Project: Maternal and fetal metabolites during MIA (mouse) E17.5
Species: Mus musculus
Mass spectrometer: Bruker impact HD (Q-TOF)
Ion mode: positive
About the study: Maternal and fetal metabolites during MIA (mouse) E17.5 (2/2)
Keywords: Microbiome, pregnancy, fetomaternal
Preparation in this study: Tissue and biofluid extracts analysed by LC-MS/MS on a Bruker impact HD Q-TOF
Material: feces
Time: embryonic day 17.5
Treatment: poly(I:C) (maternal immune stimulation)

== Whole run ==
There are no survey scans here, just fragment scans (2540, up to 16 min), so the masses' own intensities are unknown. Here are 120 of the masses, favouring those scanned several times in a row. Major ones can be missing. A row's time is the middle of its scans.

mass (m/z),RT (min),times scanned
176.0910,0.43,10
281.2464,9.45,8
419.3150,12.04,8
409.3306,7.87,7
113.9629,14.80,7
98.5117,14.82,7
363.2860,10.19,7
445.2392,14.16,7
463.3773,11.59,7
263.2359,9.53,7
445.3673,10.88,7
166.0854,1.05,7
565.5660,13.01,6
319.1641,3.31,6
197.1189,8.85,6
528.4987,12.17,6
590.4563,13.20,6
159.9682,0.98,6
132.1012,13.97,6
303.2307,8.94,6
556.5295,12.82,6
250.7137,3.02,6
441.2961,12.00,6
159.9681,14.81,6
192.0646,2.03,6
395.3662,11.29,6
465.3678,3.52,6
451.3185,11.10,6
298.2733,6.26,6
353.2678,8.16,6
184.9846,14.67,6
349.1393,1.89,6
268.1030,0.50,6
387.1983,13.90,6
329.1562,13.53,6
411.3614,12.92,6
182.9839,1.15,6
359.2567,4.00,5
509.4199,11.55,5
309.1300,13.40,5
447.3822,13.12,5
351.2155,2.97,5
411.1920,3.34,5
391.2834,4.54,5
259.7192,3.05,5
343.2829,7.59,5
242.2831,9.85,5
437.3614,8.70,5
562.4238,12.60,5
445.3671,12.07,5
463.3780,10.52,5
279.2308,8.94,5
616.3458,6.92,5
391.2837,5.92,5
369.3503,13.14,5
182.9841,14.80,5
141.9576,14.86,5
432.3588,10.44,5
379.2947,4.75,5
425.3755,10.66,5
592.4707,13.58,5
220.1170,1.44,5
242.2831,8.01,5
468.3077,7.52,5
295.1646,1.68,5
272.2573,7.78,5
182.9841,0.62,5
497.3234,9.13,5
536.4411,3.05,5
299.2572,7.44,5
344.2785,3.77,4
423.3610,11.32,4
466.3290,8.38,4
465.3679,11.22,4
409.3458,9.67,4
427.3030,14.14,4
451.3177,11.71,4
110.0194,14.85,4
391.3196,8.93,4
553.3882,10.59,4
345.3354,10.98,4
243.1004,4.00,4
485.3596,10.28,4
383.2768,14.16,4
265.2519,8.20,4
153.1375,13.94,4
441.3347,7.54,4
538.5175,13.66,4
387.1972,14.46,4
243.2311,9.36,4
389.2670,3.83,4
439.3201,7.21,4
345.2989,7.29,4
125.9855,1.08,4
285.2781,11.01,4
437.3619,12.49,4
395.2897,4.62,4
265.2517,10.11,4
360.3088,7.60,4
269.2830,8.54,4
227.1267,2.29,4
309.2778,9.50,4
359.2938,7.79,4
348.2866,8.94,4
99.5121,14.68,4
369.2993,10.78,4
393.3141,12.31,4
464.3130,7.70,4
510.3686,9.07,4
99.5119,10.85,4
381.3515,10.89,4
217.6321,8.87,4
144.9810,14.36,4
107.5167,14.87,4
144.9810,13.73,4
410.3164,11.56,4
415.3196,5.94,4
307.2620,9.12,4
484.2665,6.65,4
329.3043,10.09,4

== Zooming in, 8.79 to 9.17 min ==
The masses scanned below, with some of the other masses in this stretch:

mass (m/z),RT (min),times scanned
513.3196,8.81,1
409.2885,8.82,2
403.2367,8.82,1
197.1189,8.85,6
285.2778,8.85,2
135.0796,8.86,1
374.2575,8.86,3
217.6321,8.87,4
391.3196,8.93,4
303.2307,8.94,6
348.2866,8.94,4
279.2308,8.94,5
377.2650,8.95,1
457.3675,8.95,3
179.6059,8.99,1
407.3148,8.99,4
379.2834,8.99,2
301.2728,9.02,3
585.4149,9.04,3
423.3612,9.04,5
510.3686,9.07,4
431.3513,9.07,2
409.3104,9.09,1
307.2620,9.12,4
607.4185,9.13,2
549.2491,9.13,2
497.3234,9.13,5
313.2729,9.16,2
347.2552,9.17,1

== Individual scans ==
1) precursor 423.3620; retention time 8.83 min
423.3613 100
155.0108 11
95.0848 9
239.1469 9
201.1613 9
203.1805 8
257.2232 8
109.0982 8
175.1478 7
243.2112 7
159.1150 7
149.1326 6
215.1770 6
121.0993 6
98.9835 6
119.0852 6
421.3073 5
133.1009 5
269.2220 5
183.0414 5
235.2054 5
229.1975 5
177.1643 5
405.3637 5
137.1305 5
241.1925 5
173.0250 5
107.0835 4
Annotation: Ion formula probably C30H47O+. A better scan would help confirm this.

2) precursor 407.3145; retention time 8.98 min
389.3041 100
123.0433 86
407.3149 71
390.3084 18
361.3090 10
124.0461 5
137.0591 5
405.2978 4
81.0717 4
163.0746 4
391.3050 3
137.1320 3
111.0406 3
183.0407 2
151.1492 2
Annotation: Likely formula C25H42O4 ([M+H]+, ion C25H43O4+).
Peak formulas, by exact mass: 123.0433 C7H7O2+; 137.0591 C8H9O2+; 361.3090 C24H41O2+; 389.3041 C25H41O3+; 407.3149 precursor
Possible structures for C25H42O4 [M+H]+ (probability): O=C(O)CCCCCCCCCCCCCCCCCCc1cc(O)cc(O)c1 (in silico): 0.10; something else: 0.90

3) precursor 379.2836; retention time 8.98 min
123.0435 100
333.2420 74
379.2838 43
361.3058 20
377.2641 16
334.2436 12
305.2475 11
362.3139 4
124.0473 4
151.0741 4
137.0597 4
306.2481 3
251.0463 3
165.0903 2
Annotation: Likely formula C23H38O4 ([M+H]+, ion C23H39O4+).
Peak formulas, by exact mass: 123.0435 C7H7O2+; 151.0741 C9H11O2+; 305.2475 C20H33O2+; 333.2420 C21H33O3+; 379.2838 precursor

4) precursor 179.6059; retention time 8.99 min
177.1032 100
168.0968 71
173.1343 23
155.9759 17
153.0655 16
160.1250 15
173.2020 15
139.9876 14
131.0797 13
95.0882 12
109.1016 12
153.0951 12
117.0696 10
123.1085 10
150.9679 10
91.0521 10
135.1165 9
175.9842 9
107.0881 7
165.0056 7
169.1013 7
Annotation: No annotation.

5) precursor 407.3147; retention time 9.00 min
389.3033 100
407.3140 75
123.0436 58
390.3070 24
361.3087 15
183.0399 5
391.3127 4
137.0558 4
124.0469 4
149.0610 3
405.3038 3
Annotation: Likely formula C25H42O4 ([M+H]+, ion C25H43O4+).
Peak formulas, by exact mass: 123.0436 C7H7O2+; 361.3087 C24H41O2+; 389.3033 C25H41O3+; 407.3140 precursor
Possible structures for C25H42O4 [M+H]+ (probability): O=C(O)CCCCCCCCCCCCCCCCCCc1cc(O)cc(O)c1 (in silico): 0.10; something else: 0.90

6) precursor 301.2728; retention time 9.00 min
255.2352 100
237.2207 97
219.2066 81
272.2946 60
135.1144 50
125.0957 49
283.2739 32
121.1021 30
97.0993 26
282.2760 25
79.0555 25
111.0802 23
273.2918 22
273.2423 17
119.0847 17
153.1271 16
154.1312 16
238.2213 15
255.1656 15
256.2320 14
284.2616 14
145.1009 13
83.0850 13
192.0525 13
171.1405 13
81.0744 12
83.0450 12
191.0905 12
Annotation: Ion formula probably C18H37O3+.

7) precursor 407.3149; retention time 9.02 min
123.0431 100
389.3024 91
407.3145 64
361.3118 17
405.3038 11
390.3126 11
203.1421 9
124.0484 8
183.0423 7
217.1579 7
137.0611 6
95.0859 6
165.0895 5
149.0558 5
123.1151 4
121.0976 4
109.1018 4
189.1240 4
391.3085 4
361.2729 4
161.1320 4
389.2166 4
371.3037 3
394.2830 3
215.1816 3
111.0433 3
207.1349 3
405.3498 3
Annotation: Likely formula C25H42O4 ([M+H]+, ion C25H43O4+).
Peak formulas, by exact mass: 95.0859 C7H11+; 123.0431 C7H7O2+; 123.1151 C9H15+; 165.0895 C10H13O2+; 203.1421 C14H19O+; 217.1579 C15H21O+; 389.3024 C25H41O3+; 390.3126 C25H42O3+•; 407.3145 precursor
Possible structures for C25H42O4 [M+H]+ (probability): O=C(O)CCCCCCCCCCCCCCCCCCc1cc(O)cc(O)c1 (in silico): 0.10; something else: 0.90

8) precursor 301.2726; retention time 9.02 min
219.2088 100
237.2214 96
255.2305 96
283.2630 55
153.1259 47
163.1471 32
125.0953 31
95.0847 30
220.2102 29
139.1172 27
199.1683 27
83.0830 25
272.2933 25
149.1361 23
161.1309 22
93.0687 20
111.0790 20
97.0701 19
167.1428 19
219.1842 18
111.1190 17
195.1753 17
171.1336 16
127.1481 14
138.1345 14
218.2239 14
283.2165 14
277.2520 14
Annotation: Ion formula C18H37O3+; adduct and structure open.
Peak formulas, by exact mass: 93.0687 C7H9+; 95.0847 C7H11+; 111.0790 C7H11O+; 125.0953 C8H13O+; 127.1481 C9H19+; 153.1259 C10H17O+; 161.1309 C12H17+; 163.1471 C12H19+; 199.1683 C12H23O2+; 219.2088 C16H27+; 237.2214 C16H29O+; 255.2305 C16H31O2+; 283.2630 C18H35O2+
Possible structures for C18H36O3 [M+H]+ (probability): ethyl 9-hydroxyhexadecanoate, CCCCCCCC(O)CCCCCCCC(=O)OCC: 0.14; ethyl 11-hydroxyhexadecanoate, CCCCCC(O)CCCCCCCCCC(=O)OCC: 0.04; something else: 0.82

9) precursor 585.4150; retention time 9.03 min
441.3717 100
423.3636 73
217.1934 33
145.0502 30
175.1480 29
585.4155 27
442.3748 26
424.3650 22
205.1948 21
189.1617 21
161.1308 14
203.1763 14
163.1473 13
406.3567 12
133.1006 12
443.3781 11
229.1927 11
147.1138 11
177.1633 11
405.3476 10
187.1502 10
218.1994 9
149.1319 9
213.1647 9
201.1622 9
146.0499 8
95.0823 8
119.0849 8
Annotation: Ion formula probably C36H57O6+.
Peak formulas, by exact mass: 119.0849 C9H11+; 133.1006 C10H13+; 149.1319 C11H17+; 161.1308 C12H17+; 163.1473 C12H19+; 175.1480 C13H19+; 177.1633 C13H21+; 189.1617 C14H21+; 201.1622 C15H21+; 205.1948 C15H25+; 217.1934 C16H25+; 229.1927 C17H25+; 405.3476 C30H45+; 406.3567 C30H46+•; 441.3717 C30H49O2+; 585.4155 precursor

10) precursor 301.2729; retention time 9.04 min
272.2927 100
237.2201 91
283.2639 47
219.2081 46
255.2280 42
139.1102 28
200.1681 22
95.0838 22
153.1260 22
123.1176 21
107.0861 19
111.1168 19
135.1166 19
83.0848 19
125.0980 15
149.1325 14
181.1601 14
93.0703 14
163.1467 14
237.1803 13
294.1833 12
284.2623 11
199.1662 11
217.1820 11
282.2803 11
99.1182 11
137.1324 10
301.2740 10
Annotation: Ion formula C18H37O3+; adduct and structure open. A better scan would help confirm this.

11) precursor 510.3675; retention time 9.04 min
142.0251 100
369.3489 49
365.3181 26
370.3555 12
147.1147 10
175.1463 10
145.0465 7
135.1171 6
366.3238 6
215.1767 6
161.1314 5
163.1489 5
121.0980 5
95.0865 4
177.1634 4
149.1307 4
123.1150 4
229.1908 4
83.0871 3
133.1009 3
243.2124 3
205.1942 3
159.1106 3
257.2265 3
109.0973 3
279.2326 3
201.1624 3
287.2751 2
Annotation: C29H52NO4P, [M+H]+: CC(C)CCCC(C)C1CCC2C3CC=C4CC(OP(=O)(O)OCCN)CCC4(C)C3CCC12C or an isomer (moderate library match).
Peak formulas, by exact mass: 123.1150 C9H15+; 133.1009 C10H13+; 135.1171 C10H15+; 142.0251 C2H9NO4P+; 149.1307 C11H17+; 161.1314 C12H17+; 175.1463 C13H19+; 201.1624 C15H21+; 215.1767 C16H23+; 257.2265 C19H29+; 369.3489 C27H45+

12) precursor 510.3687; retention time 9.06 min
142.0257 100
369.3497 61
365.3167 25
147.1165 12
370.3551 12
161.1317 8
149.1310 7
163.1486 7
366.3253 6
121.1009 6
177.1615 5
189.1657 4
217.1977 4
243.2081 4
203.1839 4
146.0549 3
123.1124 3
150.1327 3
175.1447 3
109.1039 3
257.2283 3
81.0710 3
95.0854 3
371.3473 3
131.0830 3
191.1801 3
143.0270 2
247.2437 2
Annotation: Level 3: C29H52NO4P | [M+H]+ | CC(C)CCCC(C)C1CCC2C3CC=C4CC(OP(=O)(O)OCCN)CCC4(C)C3CCC12C or isomer.
Peak formulas, by exact mass: 95.0854 C7H11+; 121.1009 C9H13+; 142.0257 C2H9NO4P+; 147.1165 C11H15+; 149.1310 C11H17+; 161.1317 C12H17+; 243.2081 C18H27+; 369.3497 C27H45+

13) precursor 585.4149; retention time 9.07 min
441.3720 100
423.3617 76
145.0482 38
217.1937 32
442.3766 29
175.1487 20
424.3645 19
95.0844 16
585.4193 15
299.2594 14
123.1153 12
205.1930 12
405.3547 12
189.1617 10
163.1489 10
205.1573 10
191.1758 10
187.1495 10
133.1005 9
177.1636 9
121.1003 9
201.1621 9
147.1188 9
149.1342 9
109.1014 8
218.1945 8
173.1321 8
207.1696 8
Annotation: Ion formula probably C36H57O6+.
Peak formulas, by exact mass: 95.0844 C7H11+; 109.1014 C8H13+; 121.1003 C9H13+; 123.1153 C9H15+; 133.1005 C10H13+; 145.0482 C6H9O4+; 173.1321 C13H17+; 177.1636 C13H21+; 189.1617 C14H21+; 201.1621 C15H21+; 205.1573 C14H21O+; 205.1930 C15H25+; 217.1937 C16H25+; 405.3547 C23H49O5+; 423.3617 C30H47O+; 441.3720 C30H49O2+

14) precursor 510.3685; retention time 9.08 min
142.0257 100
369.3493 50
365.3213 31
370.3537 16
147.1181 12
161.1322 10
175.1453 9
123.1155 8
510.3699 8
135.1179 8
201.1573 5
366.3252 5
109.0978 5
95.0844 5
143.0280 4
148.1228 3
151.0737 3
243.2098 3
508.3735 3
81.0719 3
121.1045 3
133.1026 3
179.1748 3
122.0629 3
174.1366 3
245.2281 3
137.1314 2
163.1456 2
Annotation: Likely CC(C)CCCC(C)C1CCC2C3CC=C4CC(OP(=O)(O)OCCN)CCC4(C)C3CCC12C or a close isomer (C29H52NO4P, [M+H]+).
Peak formulas, by exact mass: 95.0844 C7H11+; 123.1155 C9H15+; 142.0257 C2H9NO4P+; 161.1322 C12H17+; 369.3493 C27H45+; 510.3699 precursor
Possible structures for C29H52NO4P [M+H]+ (probability): CC(C)CCCC(C)C1CCC2C3CC=C4CC(OP(=O)(O)OCCN)CCC4(C)C3CCC12C: 0.34; something else: 0.66

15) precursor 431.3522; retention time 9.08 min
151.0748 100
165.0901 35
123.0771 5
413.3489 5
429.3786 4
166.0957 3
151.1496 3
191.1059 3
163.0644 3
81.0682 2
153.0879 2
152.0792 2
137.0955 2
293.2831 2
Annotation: Ion formula probably C28H47O3+. A better scan would help confirm this.
Peak formulas, by exact mass: 151.0748 C9H11O2+; 165.0901 C10H13O2+

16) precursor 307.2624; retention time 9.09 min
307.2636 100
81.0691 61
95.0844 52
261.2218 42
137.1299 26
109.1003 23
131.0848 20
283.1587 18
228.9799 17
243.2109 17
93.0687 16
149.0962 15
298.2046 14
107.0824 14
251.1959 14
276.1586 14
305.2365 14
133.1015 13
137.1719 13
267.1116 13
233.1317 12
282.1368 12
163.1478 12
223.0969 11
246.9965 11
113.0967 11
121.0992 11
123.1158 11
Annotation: Likely the lipid FA 18:3 ethyl ester (C20H34O2, [M+H]+).

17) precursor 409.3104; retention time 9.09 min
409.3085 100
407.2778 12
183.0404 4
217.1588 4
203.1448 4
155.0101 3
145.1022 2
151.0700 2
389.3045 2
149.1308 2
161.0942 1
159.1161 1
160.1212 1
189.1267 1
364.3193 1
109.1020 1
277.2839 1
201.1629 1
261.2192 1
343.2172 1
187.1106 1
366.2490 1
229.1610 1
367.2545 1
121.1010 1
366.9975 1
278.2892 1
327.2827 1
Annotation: Precursor loses HF to 389.3045. Small ions: 159.1161 C12H15+, 121.1010 C9H13+.

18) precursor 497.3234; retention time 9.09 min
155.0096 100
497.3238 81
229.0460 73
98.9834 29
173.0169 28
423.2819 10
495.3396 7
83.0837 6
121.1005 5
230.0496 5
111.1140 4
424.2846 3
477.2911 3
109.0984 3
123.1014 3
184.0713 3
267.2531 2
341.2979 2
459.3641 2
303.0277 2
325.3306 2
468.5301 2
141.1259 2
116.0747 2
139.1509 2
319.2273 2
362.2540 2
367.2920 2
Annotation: Likely the lipid LPG O-18:1 (C24H49O8P, [M+H]+).
Peak formulas, by exact mass: 98.9834 H4O4P+; 121.1005 C9H13+; 155.0096 C3H8O5P+; 229.0460 C6H14O7P+; 423.2819 C21H44O6P+; 497.3238 precursor

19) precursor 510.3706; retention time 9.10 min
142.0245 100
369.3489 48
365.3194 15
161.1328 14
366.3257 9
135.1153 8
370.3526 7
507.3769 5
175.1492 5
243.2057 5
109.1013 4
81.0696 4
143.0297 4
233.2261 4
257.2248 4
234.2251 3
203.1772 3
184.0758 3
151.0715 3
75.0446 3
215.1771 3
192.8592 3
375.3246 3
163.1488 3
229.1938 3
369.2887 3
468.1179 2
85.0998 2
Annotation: Likely CC(C)CCCC(C)C1CCC2C3CC=C4CC(OP(=O)(O)OCCN)CCC4(C)C3CCC12C or a close isomer (C29H52NO4P, [M+H]+). Class: Steroids and steroid derivatives.
Peak formulas, by exact mass: 81.0696 C6H9+; 109.1013 C8H13+; 135.1153 C10H15+; 142.0245 C2H9NO4P+; 365.3194 C27H41+; 369.3489 C27H45+
Possible structures for C29H52NO4P [M+H]+ (probability): CC(C)CCCC(C)C1CCC2C3CC=C4CC(OP(=O)(O)OCCN)CCC4(C)C3CCC12C: 0.34; something else: 0.66

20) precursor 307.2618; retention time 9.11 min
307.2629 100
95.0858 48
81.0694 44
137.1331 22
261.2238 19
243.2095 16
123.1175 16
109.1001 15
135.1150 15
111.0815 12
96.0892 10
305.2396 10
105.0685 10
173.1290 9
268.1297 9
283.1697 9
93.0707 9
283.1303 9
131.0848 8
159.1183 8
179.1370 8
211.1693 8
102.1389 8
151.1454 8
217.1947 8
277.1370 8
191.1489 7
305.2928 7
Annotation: A weak lead: FA 18:3 ethyl ester, C20H34O2, [M+H]+.

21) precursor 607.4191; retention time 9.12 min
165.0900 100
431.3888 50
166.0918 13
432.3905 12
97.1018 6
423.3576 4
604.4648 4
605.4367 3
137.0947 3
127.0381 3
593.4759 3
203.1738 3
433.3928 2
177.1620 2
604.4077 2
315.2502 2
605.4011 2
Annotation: Likely formula C35H58O8 ([M+H]+, ion C35H59O8+).
Peak formulas, by exact mass: 165.0900 C10H13O2+; 431.3888 C29H51O2+
Possible structures for C35H58O8 [M+H]+ (probability): Cc1c(C)c2c(c(C)c1OC1OC(C(=O)O)C(O)C(O)C1O)CCC(C)(CCCC(C)CCCC(C)CCCC(C)C)O2 (in silico): 0.20; something else: 0.80

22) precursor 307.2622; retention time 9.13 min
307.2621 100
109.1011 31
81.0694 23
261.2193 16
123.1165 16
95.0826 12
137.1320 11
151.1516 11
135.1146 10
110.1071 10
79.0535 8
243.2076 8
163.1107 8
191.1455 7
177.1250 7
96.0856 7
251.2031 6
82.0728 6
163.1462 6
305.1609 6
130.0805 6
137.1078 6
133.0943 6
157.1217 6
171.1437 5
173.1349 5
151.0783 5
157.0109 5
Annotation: Ion formula C20H35O2+; adduct and structure open.

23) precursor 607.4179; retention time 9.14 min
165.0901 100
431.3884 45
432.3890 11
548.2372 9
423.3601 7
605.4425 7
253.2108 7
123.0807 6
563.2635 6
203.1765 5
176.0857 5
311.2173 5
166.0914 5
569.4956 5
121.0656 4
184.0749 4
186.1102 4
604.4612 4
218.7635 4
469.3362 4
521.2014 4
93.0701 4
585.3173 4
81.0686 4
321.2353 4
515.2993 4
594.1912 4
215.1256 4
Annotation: Likely formula C35H58O8 ([M+H]+, ion C35H59O8+). Class: Prenol lipids.
Peak formulas, by exact mass: 123.0807 C8H11O+; 165.0901 C10H13O2+; 423.3601 C30H47O+; 431.3884 C29H51O2+

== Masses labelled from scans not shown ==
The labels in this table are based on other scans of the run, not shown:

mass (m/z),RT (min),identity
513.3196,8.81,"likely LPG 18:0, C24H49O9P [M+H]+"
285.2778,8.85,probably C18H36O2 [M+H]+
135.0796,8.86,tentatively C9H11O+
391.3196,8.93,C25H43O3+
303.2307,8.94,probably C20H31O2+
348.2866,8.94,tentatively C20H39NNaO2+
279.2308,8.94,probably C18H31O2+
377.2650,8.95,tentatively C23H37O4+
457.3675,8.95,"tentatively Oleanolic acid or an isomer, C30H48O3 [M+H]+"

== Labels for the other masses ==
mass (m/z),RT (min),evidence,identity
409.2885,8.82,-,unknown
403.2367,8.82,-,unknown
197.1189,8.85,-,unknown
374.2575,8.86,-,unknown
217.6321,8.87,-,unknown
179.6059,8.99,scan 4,unknown
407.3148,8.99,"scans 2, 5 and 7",probably C25H42O4 [M+H]+
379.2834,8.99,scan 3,probably C23H38O4 [M+H]+
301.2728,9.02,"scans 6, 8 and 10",tentatively C18H37O3+
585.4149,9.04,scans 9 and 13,tentatively C36H57O6+
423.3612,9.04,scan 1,tentatively C30H47O+
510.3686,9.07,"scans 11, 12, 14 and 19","likely CC(C)CCCC(C)C1CCC2C3CC=C4CC(OP(=O)(O)OCCN)CCC4(C)C3CCC12C or an isomer, C29H52NO4P [M+H]+"
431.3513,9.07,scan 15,tentatively C28H47O3+
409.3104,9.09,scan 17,unknown
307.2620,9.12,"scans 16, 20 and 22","likely FA 18:3 ethyl ester, C20H34O2 [M+H]+"
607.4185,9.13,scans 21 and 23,probably C35H58O8 [M+H]+
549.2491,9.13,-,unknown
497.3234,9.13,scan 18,"likely LPG O-18:1, C24H49O8P [M+H]+"
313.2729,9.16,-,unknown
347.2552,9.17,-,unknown